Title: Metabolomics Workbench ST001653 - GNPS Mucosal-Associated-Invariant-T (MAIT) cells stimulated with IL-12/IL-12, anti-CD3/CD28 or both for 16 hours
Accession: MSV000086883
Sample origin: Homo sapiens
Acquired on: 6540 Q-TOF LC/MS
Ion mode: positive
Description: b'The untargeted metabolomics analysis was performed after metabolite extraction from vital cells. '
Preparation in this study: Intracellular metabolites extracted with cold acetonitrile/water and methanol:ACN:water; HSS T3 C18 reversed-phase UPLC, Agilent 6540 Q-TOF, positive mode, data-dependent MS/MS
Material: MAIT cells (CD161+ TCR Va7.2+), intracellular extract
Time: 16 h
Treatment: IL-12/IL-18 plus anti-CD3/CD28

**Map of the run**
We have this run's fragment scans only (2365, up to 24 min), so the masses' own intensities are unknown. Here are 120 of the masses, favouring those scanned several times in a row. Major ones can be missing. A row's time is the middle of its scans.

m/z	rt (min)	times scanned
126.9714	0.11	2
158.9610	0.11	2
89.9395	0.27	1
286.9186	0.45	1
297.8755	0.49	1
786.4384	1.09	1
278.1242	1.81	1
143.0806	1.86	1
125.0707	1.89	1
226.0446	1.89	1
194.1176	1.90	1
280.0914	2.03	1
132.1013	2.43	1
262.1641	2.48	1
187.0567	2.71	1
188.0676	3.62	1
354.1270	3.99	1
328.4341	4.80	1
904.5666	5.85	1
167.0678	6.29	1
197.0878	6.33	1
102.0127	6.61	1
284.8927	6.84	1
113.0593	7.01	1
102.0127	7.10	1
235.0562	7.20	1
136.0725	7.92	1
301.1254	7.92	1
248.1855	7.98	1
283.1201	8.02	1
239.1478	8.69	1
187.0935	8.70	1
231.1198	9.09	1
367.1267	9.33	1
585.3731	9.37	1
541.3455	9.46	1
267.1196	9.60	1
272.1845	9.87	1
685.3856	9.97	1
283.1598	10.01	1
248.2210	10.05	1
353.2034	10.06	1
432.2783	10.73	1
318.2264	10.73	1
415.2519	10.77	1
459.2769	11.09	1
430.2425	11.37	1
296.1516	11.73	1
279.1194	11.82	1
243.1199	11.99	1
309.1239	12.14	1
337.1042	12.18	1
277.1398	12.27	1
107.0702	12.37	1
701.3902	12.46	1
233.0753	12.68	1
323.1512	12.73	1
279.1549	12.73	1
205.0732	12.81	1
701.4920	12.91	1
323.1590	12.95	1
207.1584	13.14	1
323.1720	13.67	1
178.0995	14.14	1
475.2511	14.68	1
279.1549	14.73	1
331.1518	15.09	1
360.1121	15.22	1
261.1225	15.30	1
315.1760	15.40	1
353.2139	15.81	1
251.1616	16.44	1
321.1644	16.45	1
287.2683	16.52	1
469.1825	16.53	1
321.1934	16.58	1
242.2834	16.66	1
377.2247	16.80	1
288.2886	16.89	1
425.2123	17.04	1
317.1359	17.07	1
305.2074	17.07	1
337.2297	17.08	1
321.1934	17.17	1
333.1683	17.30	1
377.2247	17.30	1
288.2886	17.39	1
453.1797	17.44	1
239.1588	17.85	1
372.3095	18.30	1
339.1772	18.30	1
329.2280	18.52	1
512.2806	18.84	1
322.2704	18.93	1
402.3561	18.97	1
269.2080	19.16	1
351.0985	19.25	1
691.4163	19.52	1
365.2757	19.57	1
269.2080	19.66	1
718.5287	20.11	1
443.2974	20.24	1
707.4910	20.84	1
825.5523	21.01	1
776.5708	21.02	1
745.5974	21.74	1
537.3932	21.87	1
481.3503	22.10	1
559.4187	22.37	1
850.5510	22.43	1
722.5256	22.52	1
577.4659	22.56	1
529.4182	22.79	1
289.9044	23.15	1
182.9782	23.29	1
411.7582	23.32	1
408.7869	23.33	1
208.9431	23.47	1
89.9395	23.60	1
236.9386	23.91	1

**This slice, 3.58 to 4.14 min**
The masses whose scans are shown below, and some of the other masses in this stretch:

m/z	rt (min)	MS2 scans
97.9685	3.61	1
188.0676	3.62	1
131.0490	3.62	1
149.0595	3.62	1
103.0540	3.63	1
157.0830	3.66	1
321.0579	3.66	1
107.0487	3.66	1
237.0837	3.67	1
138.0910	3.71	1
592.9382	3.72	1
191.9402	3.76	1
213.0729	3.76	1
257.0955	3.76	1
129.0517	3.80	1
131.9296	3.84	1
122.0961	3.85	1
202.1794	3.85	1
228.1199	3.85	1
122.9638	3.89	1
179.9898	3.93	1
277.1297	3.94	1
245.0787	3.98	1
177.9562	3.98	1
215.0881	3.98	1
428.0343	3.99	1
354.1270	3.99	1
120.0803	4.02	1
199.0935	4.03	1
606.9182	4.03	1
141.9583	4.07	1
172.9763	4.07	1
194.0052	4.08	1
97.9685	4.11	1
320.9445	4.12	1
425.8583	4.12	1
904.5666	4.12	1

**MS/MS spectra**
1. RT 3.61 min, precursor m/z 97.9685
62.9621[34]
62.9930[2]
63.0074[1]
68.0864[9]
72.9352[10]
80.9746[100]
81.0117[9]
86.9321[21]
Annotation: Reads as inorganic or metal-containing ion. A better scan would help confirm this.

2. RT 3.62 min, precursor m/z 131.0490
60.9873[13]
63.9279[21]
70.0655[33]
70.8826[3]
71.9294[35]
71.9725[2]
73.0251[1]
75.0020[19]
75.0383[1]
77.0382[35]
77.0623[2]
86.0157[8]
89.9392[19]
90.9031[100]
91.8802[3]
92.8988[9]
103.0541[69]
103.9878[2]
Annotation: Mass differences fit CO to 103.0541. Formula: undetermined. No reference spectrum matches.

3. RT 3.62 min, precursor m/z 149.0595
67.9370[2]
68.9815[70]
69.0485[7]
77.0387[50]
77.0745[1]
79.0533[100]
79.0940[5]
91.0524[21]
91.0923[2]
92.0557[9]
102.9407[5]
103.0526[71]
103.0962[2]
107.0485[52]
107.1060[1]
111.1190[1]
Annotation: Likely formula C9H8O2 ([M+H]+, ion C9H9O2+).
Peak assignments:
77.0387: C6H5+
79.0533: C6H7+
107.0485: C7H7O+
Ranked candidates for C9H8O2 [M+H]+:
Cinnamic acid, O=C(O)C=Cc1ccccc1: 18%
3-Isochromanone, O=C1Cc2ccccc2CO1: 4%
something else: 78%

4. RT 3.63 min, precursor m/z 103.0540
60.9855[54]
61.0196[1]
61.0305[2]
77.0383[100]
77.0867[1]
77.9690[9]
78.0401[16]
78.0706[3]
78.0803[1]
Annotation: Best ion formula, uncertain: C8H7+. A better scan would help confirm this.
Peak assignments:
77.0383: C6H5+

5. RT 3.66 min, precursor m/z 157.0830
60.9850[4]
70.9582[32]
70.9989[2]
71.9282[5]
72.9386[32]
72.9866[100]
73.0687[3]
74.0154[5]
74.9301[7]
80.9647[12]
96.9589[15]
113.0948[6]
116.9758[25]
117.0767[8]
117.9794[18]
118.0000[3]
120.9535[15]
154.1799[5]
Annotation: Reads as inorganic or metal-containing ion.

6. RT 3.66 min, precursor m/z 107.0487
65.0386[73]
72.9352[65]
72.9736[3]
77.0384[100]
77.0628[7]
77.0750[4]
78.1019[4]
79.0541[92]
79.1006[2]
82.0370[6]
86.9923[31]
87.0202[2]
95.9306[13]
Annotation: The ion is C7H7O+.
Peak assignments:
65.0386: C5H5+
77.0384: C6H5+
79.0541: C6H7+

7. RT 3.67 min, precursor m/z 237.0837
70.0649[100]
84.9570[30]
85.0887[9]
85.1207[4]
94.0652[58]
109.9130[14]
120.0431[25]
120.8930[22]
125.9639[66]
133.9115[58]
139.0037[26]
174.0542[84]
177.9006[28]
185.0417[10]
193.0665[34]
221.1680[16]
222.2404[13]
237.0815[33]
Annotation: Formula: undetermined. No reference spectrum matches.

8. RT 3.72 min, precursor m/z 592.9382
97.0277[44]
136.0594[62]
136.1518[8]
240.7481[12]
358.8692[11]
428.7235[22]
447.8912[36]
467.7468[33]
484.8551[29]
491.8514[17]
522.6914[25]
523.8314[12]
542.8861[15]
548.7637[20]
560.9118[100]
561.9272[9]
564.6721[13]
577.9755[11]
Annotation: Reads as inorganic or metal-containing ion.

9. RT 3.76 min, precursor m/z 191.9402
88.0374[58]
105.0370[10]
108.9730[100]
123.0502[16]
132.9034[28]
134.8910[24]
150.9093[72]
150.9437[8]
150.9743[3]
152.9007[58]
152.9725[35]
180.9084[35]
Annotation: Reads as inorganic or metal-containing ion.

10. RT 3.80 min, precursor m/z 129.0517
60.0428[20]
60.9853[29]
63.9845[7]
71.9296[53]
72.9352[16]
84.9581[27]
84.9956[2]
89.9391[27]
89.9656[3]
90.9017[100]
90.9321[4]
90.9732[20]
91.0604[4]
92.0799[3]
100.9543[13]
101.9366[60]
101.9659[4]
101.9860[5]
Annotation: Reads as inorganic or metal-containing ion. A better scan would help confirm this.

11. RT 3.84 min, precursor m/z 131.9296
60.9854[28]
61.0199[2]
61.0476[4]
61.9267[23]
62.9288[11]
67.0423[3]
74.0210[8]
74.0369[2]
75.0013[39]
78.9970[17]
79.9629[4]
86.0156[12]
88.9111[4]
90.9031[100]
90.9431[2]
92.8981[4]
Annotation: Reads as inorganic or metal-containing ion.

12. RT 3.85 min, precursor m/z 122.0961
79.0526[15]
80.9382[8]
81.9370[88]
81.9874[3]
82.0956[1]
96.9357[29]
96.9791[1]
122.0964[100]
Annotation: Best ion formula, uncertain: C8H12N+. A better scan would help confirm this. Much of the strong signal is not assigned to this ion.

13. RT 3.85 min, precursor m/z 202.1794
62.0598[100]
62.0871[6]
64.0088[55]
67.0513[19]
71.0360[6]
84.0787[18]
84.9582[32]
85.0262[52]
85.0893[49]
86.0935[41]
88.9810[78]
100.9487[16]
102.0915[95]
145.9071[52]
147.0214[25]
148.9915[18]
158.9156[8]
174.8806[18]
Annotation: Best ion formula, uncertain: C11H24NO2+. Much of the strong signal is not assigned to this ion.

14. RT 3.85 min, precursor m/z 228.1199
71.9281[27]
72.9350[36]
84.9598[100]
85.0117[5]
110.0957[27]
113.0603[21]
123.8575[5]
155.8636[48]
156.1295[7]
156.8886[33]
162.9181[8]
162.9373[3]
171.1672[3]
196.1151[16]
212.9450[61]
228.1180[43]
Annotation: Formula: undetermined. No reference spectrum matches.

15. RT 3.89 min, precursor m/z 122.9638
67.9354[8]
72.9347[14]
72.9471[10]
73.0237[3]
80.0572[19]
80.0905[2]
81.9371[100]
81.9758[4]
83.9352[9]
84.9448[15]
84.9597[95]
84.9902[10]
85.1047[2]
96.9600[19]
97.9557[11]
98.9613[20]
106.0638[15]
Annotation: Reads as inorganic or metal-containing ion.

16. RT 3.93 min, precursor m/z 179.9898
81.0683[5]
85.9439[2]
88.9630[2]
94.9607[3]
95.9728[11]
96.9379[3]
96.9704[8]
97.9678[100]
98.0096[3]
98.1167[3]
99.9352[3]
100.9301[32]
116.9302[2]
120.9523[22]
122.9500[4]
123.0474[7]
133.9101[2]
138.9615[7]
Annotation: Reads as inorganic or metal-containing ion.

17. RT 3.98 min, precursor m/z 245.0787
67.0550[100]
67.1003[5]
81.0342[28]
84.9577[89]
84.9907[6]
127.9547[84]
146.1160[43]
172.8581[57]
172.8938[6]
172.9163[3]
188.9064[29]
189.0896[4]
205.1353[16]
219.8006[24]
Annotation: Formula: undetermined. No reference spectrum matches.

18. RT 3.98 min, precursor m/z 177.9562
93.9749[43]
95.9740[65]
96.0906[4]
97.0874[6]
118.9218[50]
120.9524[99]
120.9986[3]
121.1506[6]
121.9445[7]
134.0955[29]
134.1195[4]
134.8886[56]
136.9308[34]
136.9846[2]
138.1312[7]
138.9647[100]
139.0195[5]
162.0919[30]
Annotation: Reads as inorganic or metal-containing ion.

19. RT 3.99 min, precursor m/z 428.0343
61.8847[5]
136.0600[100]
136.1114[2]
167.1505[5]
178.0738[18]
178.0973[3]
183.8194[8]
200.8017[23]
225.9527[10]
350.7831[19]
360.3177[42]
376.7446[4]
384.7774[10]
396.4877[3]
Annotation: [M+H]+ of C10H15N5O10P2; a weak lead is Adenosine 3',5'-diphosphate, Nc1ncnc2c1ncn2C1OC(COP(=O)(O)O)C(OP(=O)(O)O)C1O or something close to it. A better scan would help confirm this.
Peak assignments:
136.0600: C4H10NO4+
Ranked candidates for C10H15N5O10P2 [M+H]+:
Adenosine 3',5'-diphosphate, Nc1ncnc2c1ncn2C1OC(COP(=O)(O)O)C(OP(=O)(O)O)C1O: 10%
Adenosine 5'-diphosphate, Nc1ncnc2c1ncn2C1OC(COP(=O)(O)OP(=O)(O)O)C(O)C1O: 4%
adenosine-2'-5'-diphosphate, Nc1ncnc2c1ncn2C1OC(COP(=O)(O)O)C(O)C1OP(=O)(O)O: 4%
something else: 82%

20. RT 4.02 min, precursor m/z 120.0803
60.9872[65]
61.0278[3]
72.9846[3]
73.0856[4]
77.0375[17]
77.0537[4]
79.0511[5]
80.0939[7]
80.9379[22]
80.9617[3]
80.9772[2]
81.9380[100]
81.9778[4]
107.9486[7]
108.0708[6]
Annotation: Best ion formula, uncertain: C8H10N+. A better scan would help confirm this. Much of the strong signal is not assigned to this ion.

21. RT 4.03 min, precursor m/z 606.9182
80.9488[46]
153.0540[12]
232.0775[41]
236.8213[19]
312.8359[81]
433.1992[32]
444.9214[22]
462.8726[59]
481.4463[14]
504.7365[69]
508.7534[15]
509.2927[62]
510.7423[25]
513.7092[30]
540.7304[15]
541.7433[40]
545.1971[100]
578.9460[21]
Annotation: Reads as inorganic or metal-containing ion.

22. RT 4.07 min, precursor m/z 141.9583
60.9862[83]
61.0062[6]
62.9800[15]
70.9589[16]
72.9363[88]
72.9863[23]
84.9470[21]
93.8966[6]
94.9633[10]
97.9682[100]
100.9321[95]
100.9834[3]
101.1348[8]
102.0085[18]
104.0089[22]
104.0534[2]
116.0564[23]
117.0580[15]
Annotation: Reads as inorganic or metal-containing ion.

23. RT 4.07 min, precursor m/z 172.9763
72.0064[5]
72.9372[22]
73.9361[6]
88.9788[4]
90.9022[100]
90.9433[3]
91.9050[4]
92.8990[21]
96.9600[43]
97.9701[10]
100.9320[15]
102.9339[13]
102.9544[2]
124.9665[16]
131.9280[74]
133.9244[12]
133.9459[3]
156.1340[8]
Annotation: Reads as inorganic or metal-containing ion.

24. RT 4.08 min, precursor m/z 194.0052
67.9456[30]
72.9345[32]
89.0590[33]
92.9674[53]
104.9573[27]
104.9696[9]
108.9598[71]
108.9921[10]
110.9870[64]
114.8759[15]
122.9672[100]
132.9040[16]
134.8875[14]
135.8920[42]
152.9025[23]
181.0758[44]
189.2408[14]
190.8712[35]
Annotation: Reads as inorganic or metal-containing ion.

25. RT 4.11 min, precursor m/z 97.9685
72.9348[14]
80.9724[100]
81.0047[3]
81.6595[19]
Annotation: Reads as inorganic or metal-containing ion. A better scan would help confirm this.

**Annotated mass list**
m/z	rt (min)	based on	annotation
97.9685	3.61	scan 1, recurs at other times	probably an inorganic or metal-containing ion (perhaps background, or a peak's tail)
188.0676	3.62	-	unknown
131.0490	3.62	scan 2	unknown
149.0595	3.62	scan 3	probably C9H8O2 [M+H]+
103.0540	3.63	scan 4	tentatively C8H7+
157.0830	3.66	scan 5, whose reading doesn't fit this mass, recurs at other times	unknown (perhaps background, or a peak's tail)
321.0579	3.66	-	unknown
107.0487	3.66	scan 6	C7H7O+
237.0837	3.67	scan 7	unknown
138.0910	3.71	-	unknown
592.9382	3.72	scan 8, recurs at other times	probably an inorganic or metal-containing ion (perhaps background, or a peak's tail)
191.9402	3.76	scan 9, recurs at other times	probably an inorganic or metal-containing ion (perhaps background, or a peak's tail)
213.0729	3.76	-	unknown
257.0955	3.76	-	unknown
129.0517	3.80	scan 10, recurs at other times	probably an inorganic or metal-containing ion (perhaps background, or a peak's tail)
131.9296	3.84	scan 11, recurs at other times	probably an inorganic or metal-containing ion (perhaps background, or a peak's tail)
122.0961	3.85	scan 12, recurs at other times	tentatively C8H12N+ (the spectrum may be mixed) (perhaps background, or a peak's tail)
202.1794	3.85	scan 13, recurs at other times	tentatively C11H24NO2+ (the spectrum may be mixed) (perhaps background, or a peak's tail)
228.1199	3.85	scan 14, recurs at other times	unknown (perhaps background, or a peak's tail)
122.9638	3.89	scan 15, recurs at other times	probably an inorganic or metal-containing ion (perhaps background, or a peak's tail)
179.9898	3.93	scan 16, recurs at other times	probably an inorganic or metal-containing ion (perhaps background, or a peak's tail)
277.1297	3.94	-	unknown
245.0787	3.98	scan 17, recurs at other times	unknown (perhaps background, or a peak's tail)
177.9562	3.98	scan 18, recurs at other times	probably an inorganic or metal-containing ion (perhaps background, or a peak's tail)
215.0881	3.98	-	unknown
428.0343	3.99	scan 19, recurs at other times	tentatively Adenosine 3',5'-diphosphate or an isomer, C10H15N5O10P2 [M+H]+ (perhaps background, or a peak's tail)
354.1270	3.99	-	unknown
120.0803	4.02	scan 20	tentatively C8H10N+ (the spectrum may be mixed)
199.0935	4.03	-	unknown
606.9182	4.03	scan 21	probably an inorganic or metal-containing ion
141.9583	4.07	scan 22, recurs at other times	probably an inorganic or metal-containing ion (perhaps background, or a peak's tail)
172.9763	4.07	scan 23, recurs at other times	probably an inorganic or metal-containing ion (perhaps background, or a peak's tail)
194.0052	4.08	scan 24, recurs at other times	probably an inorganic or metal-containing ion (perhaps background, or a peak's tail)
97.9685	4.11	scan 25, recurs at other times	probably an inorganic or metal-containing ion (perhaps background, or a peak's tail)
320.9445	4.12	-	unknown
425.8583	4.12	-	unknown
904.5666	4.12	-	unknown